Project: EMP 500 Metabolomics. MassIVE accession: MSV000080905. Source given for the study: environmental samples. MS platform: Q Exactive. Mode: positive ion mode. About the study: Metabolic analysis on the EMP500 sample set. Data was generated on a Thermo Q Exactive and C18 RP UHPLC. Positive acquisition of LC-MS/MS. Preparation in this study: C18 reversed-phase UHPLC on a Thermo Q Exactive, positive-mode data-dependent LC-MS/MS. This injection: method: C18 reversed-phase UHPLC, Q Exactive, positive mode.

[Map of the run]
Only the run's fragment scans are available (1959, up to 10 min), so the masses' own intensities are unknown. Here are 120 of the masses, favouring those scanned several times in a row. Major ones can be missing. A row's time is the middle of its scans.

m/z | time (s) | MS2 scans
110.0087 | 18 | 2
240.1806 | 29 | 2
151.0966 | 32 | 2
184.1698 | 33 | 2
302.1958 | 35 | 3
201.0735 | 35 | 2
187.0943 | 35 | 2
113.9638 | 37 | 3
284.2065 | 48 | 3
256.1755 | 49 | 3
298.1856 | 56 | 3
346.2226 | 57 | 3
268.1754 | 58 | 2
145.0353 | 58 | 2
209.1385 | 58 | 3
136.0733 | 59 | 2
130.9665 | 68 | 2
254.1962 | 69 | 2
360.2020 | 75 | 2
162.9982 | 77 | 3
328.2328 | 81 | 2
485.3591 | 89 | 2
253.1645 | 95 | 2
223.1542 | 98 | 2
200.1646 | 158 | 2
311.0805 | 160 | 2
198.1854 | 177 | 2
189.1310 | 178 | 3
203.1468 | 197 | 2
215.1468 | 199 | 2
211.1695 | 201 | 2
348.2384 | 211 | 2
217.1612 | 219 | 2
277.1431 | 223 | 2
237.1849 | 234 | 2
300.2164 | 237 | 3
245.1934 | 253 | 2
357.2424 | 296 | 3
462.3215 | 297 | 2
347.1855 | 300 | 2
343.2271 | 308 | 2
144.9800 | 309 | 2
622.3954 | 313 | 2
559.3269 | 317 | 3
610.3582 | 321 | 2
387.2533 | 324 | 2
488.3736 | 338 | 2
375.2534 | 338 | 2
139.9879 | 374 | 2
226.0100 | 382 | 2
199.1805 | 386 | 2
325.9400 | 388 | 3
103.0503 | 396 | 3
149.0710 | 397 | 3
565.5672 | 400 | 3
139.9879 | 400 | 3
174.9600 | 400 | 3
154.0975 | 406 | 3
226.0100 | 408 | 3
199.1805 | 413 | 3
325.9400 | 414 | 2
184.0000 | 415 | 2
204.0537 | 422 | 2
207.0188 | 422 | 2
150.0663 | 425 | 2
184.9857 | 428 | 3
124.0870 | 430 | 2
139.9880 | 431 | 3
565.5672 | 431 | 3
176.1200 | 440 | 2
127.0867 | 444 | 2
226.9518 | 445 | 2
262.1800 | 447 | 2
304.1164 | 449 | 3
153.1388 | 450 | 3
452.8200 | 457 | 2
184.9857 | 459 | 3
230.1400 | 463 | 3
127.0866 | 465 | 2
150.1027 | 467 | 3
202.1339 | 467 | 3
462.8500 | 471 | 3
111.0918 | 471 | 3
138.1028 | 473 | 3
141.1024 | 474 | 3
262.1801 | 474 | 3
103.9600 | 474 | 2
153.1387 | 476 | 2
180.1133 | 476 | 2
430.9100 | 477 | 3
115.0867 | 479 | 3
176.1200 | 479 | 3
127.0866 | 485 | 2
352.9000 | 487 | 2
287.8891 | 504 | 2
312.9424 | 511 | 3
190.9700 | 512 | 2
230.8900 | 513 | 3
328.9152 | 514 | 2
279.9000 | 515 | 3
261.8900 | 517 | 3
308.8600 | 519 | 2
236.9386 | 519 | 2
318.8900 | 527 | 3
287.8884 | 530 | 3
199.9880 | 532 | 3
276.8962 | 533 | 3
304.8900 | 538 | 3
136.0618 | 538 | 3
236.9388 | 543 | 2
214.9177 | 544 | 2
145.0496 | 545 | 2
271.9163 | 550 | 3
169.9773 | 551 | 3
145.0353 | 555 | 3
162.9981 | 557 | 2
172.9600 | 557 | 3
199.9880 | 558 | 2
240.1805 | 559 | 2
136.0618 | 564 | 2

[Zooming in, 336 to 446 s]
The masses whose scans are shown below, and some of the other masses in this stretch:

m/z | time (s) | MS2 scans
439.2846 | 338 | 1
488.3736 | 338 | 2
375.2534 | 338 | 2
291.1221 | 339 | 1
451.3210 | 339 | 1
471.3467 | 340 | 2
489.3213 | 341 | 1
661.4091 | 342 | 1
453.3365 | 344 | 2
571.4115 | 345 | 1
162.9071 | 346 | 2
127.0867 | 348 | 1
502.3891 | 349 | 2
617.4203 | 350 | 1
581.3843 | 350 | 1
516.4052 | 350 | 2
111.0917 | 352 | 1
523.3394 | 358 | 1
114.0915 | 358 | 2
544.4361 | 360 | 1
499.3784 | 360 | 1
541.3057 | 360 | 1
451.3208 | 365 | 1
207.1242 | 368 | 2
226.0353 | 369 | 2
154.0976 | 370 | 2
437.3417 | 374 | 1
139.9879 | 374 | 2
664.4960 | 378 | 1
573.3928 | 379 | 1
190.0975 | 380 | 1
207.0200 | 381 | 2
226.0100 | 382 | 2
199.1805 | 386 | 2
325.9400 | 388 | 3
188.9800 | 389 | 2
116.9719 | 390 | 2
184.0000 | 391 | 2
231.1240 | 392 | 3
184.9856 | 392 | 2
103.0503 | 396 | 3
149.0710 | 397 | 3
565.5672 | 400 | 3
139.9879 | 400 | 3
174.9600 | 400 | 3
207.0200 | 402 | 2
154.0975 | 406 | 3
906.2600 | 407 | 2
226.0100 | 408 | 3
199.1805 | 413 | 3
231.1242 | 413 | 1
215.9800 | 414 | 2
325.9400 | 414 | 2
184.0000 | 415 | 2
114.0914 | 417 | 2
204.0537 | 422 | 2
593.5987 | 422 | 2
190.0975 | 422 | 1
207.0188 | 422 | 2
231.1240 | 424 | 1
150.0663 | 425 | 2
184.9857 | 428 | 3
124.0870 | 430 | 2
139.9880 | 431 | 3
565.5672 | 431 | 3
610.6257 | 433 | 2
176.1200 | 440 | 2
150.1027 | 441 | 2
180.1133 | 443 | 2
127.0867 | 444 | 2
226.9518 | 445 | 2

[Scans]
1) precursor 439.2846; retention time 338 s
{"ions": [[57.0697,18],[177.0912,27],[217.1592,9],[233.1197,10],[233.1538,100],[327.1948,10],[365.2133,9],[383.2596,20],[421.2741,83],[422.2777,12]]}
Ion formula C28H39O4+; adduct and structure open.
Assigned peaks: 57.0697 C4H9+; 177.0912 C11H13O2+; 217.1592 C15H21O+; 233.1538 C15H21O2+; 327.1948 C21H27O3+; 365.2133 C24H29O3+; 383.2596 C25H35O3+; 421.2741 C28H37O3+

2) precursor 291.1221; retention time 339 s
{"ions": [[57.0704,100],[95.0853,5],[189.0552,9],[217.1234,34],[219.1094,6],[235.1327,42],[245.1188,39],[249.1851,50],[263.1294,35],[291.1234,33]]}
Tentative composition C16H19O5+.
Assigned peaks: 57.0704 C4H9+; 95.0853 C7H11+; 189.0552 C11H9O3+; 217.1234 C14H17O2+; 235.1327 C14H19O3+; 263.1294 C15H19O4+; 291.1234 precursor

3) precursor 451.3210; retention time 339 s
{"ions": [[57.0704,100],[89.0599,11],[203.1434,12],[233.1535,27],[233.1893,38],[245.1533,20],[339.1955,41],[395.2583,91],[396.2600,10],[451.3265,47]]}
Tentative composition C30H43O3+.
Assigned peaks: 57.0704 C4H9+; 203.1434 C14H19O+; 233.1535 C15H21O2+; 233.1893 C16H25O+; 245.1533 C16H21O2+; 339.1955 C22H27O3+; 395.2583 C26H35O3+; 451.3265 precursor
Structure candidates, most likely first: 20% terbuficin, CC(C)(C)c1cc(C(C(=O)O)c2cc(C(C)(C)C)c(O)c(C(C)(C)C)c2)cc(C(C)(C)C)c1O as [M+H-H2O]+; 5% CC(C)(C)c1cc(C2OC(=O)c3c2cc(C(C)(C)C)cc3C(C)(C)C)c(O)c(C(C)(C)C)c1 as [M+H]+; 75% other

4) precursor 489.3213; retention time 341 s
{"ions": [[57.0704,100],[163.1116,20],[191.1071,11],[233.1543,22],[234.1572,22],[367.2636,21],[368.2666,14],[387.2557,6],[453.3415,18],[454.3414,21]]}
Tentative composition C29H45O6+.
Assigned peaks: 57.0704 C4H9+; 163.1116 C11H15O+; 191.1071 C12H15O2+; 233.1543 C15H21O2+; 367.2636 C25H35O2+

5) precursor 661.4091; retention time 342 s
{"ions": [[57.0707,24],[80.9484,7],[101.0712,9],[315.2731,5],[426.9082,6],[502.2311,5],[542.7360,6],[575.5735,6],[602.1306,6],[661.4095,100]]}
Small ions: 101.0712 C4H9N2O+, 57.0707 C4H9+. No formula scored well. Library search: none.

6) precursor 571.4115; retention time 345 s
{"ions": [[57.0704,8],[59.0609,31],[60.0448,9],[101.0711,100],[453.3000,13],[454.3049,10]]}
Tentative composition C34H55N2O5+. Another ion of the same compound would help confirm this.
Assigned peaks: 57.0704 C4H9+; 59.0609 C2H7N2+; 60.0448 C2H6NO+; 101.0711 C4H9N2O+; 453.3000 C29H41O4+

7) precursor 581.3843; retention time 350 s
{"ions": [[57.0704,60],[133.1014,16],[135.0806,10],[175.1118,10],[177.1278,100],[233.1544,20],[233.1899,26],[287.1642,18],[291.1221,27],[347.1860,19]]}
Tentative composition C36H53O6+.
Assigned peaks: 57.0704 C4H9+; 133.1014 C10H13+; 135.0806 C9H11O+; 175.1118 C12H15O+; 177.1278 C12H17O+; 233.1544 C15H21O2+; 233.1899 C16H25O+; 287.1642 C18H23O3+; 291.1221 C16H19O5+; 347.1860 C20H27O5+
Structure candidates for C36H52O6 [M+H]+, most likely first: 19% bis[2-(2,4-ditert-butylphenoxy)ethyl] (E)-but-2-enedioate, CC(C)(C)c1ccc(OCCOC(=O)C=CC(=O)OCCOc2ccc(C(C)(C)C)cc2C(C)(C)C)c(C(C)(C)C)c1; 81% other

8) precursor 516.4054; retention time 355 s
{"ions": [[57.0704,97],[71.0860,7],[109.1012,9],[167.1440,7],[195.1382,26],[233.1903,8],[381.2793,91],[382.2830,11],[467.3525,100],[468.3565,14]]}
Ion C32H54NO4+, likely [M+NH4]+ of C32H50O4; structure open.
Assigned peaks: 57.0704 C4H9+; 71.0860 C5H11+; 109.1012 C8H13+; 167.1440 C11H19O+; 195.1382 C12H19O2+; 233.1903 C16H25O+; 467.3525 C31H47O3+

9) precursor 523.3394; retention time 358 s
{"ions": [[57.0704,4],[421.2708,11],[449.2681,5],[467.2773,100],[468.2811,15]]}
Tentative composition C31H48NaO5+. Another ion of the same compound would help confirm this.
Assigned peaks: 421.2708 C26H38NaO3+; 449.2681 C27H38NaO4+; 467.2773 C27H40NaO5+

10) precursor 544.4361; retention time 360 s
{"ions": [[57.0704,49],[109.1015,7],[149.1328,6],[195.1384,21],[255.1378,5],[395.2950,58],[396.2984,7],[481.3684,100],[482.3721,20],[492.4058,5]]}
Tentative composition C34H58NO4+. A better scan would help confirm this.
Assigned peaks: 57.0704 C4H9+; 109.1015 C8H13+; 149.1328 C11H17+; 195.1384 C12H19O2+; 255.1378 C17H19O2+; 481.3684 C32H49O3+; 492.4058 C30H54NO4+

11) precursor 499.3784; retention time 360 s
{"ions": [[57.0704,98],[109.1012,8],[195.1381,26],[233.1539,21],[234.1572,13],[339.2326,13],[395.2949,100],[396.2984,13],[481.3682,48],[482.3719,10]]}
Ion formula C32H51O4+; adduct and structure open.
Assigned peaks: 57.0704 C4H9+; 109.1012 C8H13+; 195.1381 C12H19O2+; 233.1539 C15H21O2+; 339.2326 C23H31O2+; 395.2949 C27H39O2+; 481.3682 C32H49O3+

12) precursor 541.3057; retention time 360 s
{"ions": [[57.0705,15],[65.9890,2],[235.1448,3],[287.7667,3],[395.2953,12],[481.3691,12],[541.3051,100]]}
Tentative composition C30H47NaO5P+. Another ion of the same compound would help confirm this.
Assigned peaks: 57.0705 C4H9+; 395.2953 C27H39O2+; 541.3051 precursor

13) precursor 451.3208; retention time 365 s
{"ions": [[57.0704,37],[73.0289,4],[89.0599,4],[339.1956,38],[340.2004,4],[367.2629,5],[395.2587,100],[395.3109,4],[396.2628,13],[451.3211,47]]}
Ion formula C30H43O3+; adduct and structure open.
Assigned peaks: 57.0704 C4H9+; 339.1956 C22H27O3+; 367.2629 C25H35O2+; 395.2587 C26H35O3+; 451.3211 precursor

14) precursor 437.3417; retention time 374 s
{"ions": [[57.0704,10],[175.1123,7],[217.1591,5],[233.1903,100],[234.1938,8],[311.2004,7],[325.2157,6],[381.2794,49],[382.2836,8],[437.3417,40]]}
Ion formula C30H45O2+; adduct and structure open.
Assigned peaks: 57.0704 C4H9+; 175.1123 C12H15O+; 217.1591 C15H21O+; 233.1903 C16H25O+; 311.2004 C21H27O2+; 325.2157 C22H29O2+; 381.2794 C26H37O2+; 437.3417 precursor
Structure candidates for C30H44O2 [M+H]+, most likely first: 17% COc1c(C(C)(C)C)cc(C=C2C=C(C(C)(C)C)C(=O)C(C(C)(C)C)=C2)cc1C(C)(C)C; 10% CC(C)(C)c1cc(C=Cc2cc(C(C)(C)C)c(O)c(C(C)(C)C)c2)cc(C(C)(C)C)c1O; 73% other

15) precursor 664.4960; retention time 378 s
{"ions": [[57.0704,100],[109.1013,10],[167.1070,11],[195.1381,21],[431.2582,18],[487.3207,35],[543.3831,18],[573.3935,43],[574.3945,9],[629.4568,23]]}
Ion C42H66NO5+, likely [M+NH4]+ of C42H62O5; structure open. Likely class: Benzene and substituted derivatives.
Assigned peaks: 57.0704 C4H9+; 109.1013 C8H13+; 167.1070 C10H15O2+; 195.1381 C12H19O2+; 629.4568 C42H61O4+

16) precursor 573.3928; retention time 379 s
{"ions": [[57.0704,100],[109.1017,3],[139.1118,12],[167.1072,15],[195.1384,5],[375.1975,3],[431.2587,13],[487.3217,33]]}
Tentative composition C38H53O4+.
Assigned peaks: 57.0704 C4H9+; 139.1118 C9H15O+; 167.1072 C10H15O2+; 195.1384 C12H19O2+; 431.2587 C29H35O3+; 487.3217 C33H43O3+

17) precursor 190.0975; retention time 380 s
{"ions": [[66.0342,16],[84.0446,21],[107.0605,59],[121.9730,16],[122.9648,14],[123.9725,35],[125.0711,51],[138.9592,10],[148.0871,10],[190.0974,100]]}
Ion C10H12N3O+, likely [M+H]+ of C10H11N3O; structure open.
Assigned peaks: 66.0342 C4H4N+; 84.0446 C4H6NO+; 107.0605 C6H7N2+; 125.0711 C6H9N2O+; 148.0871 C8H10N3+; 190.0974 precursor
Structure candidates for C10H11N3O [M+H]+, most likely first: 20% Cc1cc(C)n2c(=O)cc(C)nc2n1 (in silico); 80% other

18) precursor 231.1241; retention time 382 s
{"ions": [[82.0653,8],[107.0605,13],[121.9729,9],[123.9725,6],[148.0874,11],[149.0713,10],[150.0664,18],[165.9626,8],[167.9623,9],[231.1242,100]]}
Ion C12H15N4O+, likely [M+H]+ of C12H14N4O; structure open.
Assigned peaks: 82.0653 C5H8N+; 107.0605 C6H7N2+; 148.0874 C8H10N3+; 149.0713 C8H9N2O+; 150.0664 C7H8N3O+; 231.1242 precursor
Structure candidates for C12H14N4O [M+H]+, most likely first: 6% Cc1cc(-n2c(C)nc(C)cc2=O)nc(C)n1 (in silico); 4% Cc1cc(N2N=C(C3CC3)CC2=O)nc(C)n1; 90% other

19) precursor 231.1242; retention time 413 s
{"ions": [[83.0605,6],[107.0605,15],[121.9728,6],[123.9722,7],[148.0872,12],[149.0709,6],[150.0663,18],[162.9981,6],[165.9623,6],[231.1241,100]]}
Ion C12H15N4O+, likely [M+H]+ of C12H14N4O; structure open.
Assigned peaks: 83.0605 C4H7N2+; 107.0605 C6H7N2+; 148.0872 C8H10N3+; 149.0709 C8H9N2O+; 150.0663 C7H8N3O+; 231.1241 precursor
Structure candidates for C12H14N4O [M+H]+, most likely first: 6% Cc1cc(-n2c(C)nc(C)cc2=O)nc(C)n1 (in silico); 4% Cc1cc(N2N=C(C3CC3)CC2=O)nc(C)n1; 90% other

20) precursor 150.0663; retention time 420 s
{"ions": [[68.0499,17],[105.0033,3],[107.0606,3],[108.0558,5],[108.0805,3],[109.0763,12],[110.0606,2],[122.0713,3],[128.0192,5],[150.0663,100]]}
Ion formula C7H8N3O+; adduct and structure open.
Assigned peaks: 68.0499 C4H6N+; 107.0606 C6H7N2+; 108.0558 C5H6N3+; 110.0606 C6H8NO+; 122.0713 C6H8N3+; 150.0663 precursor

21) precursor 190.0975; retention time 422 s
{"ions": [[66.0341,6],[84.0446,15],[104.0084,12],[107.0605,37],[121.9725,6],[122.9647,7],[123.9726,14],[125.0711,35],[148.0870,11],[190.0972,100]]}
Ion C10H12N3O+, likely [M+H]+ of C10H11N3O; structure open.
Assigned peaks: 66.0341 C4H4N+; 84.0446 C4H6NO+; 107.0605 C6H7N2+; 125.0711 C6H9N2O+; 148.0870 C8H10N3+; 190.0972 precursor
Structure candidates for C10H11N3O [M+H]+, most likely first: 20% Cc1cc(C)n2c(=O)cc(C)nc2n1 (in silico); 80% other

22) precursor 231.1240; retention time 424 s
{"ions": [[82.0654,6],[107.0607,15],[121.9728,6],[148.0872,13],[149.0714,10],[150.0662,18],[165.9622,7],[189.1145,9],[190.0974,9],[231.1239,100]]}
Ion formula C12H15N4O+; adduct and structure open.
Assigned peaks: 82.0654 C5H8N+; 107.0607 C6H7N2+; 148.0872 C8H10N3+; 149.0714 C8H9N2O+; 150.0662 C7H8N3O+; 189.1145 C10H13N4+; 190.0974 C10H12N3O+; 231.1239 precursor

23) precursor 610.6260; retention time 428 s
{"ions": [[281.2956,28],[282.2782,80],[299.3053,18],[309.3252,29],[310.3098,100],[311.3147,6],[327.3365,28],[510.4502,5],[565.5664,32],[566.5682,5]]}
Ion formula C38H80N3O2+; adduct and structure open. Another ion of the same compound would help confirm this.
Assigned peaks: 281.2956 C18H37N2+; 282.2782 C18H36NO+; 299.3053 C18H39N2O+; 309.3252 C20H41N2+; 310.3098 C20H40NO+; 327.3365 C20H43N2O+; 565.5664 C36H73N2O2+

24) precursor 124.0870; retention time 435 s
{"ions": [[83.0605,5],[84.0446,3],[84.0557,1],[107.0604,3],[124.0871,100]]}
Ion formula C6H10N3+; adduct and structure open.
Assigned peaks: 83.0605 C4H7N2+; 84.0557 C3H6N3+; 107.0604 C6H7N2+; 124.0871 precursor

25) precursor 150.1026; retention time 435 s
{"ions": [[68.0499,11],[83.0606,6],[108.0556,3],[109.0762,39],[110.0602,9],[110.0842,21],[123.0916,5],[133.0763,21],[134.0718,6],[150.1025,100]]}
Ion formula C8H12N3+; adduct and structure open.
Assigned peaks: 68.0499 C4H6N+; 83.0606 C4H7N2+; 108.0556 C5H6N3+; 109.0762 C6H9N2+; 123.0916 C7H11N2+; 133.0763 C8H9N2+; 134.0718 C7H8N3+; 150.1025 precursor

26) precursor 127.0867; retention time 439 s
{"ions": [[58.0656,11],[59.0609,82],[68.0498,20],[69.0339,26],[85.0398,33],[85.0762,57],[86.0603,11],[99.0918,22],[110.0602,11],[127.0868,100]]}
Ion formula C6H11N2O+; adduct and structure open.
Assigned peaks: 58.0656 C3H8N+; 59.0609 C2H7N2+; 68.0498 C4H6N+; 69.0339 C4H5O+; 85.0398 C3H5N2O+; 85.0762 C4H9N2+; 86.0603 C4H8NO+; 99.0918 C5H11N2+; 110.0602 C6H8NO+; 127.0868 precursor

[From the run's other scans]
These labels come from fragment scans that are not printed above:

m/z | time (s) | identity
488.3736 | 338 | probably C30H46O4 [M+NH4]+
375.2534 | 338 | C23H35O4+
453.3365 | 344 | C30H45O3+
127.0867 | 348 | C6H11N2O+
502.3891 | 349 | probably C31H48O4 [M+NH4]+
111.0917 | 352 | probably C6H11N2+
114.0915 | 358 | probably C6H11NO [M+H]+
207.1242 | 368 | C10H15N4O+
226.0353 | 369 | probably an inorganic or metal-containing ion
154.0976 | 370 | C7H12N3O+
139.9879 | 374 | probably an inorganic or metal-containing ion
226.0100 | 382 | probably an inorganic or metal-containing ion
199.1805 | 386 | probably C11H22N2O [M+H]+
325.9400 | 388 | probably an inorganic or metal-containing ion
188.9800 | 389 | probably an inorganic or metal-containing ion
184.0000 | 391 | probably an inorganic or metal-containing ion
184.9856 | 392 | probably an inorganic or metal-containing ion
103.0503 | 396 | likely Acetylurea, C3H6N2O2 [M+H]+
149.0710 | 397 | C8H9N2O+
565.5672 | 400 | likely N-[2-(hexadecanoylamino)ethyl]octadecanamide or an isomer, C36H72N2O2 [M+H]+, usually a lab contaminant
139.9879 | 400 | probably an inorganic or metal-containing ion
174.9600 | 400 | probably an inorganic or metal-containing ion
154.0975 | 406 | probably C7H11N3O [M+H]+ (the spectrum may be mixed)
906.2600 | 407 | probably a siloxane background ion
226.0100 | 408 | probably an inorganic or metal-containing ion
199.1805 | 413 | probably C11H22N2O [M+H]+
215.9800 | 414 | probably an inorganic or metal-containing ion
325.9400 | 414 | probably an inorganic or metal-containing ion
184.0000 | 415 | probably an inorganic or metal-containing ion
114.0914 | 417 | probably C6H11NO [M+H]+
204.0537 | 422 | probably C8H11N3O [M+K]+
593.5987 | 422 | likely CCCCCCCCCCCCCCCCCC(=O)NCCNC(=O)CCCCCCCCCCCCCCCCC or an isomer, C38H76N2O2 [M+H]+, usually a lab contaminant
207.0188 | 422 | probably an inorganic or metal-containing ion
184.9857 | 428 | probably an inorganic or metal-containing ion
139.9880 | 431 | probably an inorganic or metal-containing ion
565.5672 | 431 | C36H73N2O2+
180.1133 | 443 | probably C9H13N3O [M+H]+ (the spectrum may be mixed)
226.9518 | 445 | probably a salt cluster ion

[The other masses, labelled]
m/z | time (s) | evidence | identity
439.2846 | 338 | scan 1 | C28H39O4+
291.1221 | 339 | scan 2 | tentatively C16H19O5+
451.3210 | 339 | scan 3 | tentatively C30H43O3+
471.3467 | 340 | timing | probably [M+H]+ of the molecule that gives 488.3736 (C30H46O4)
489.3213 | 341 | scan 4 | tentatively C29H45O6+
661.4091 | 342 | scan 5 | unlabelled
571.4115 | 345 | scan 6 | tentatively C34H55N2O5+
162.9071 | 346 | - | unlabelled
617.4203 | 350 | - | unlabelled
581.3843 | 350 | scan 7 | tentatively C36H53O6+
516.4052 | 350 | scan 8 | probably C32H50O4 [M+NH4]+
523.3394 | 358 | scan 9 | tentatively C31H48NaO5+
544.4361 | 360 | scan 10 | tentatively C34H58NO4+
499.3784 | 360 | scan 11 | C32H51O4+
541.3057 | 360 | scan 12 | tentatively C30H47NaO5P+
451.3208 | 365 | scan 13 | C30H43O3+
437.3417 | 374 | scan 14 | C30H45O2+
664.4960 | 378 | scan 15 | probably C42H62O5 [M+NH4]+
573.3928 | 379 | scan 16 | tentatively C38H53O4+
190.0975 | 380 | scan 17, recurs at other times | probably C10H11N3O [M+H]+ (perhaps background, or a peak's tail)
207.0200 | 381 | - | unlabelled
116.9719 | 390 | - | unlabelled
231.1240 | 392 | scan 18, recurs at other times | probably C12H14N4O [M+H]+ (perhaps background, or a peak's tail)
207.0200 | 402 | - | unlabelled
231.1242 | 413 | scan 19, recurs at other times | probably C12H14N4O [M+H]+ (perhaps background, or a peak's tail)
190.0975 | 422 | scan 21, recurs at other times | probably C10H11N3O [M+H]+ (perhaps background, or a peak's tail)
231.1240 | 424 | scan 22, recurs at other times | C12H15N4O+ (perhaps background, or a peak's tail)
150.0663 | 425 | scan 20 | C7H8N3O+
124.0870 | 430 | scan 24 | C6H10N3+
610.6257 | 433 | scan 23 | probably C38H80N3O2+
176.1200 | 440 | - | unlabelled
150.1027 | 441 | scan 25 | C8H12N3+
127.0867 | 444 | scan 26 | C6H11N2O+

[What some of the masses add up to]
- At 338 s, 2 masses probably come from one molecule, C30H46O4: 488.3736 [M+NH4]+ and 471.3467 [M+H]+.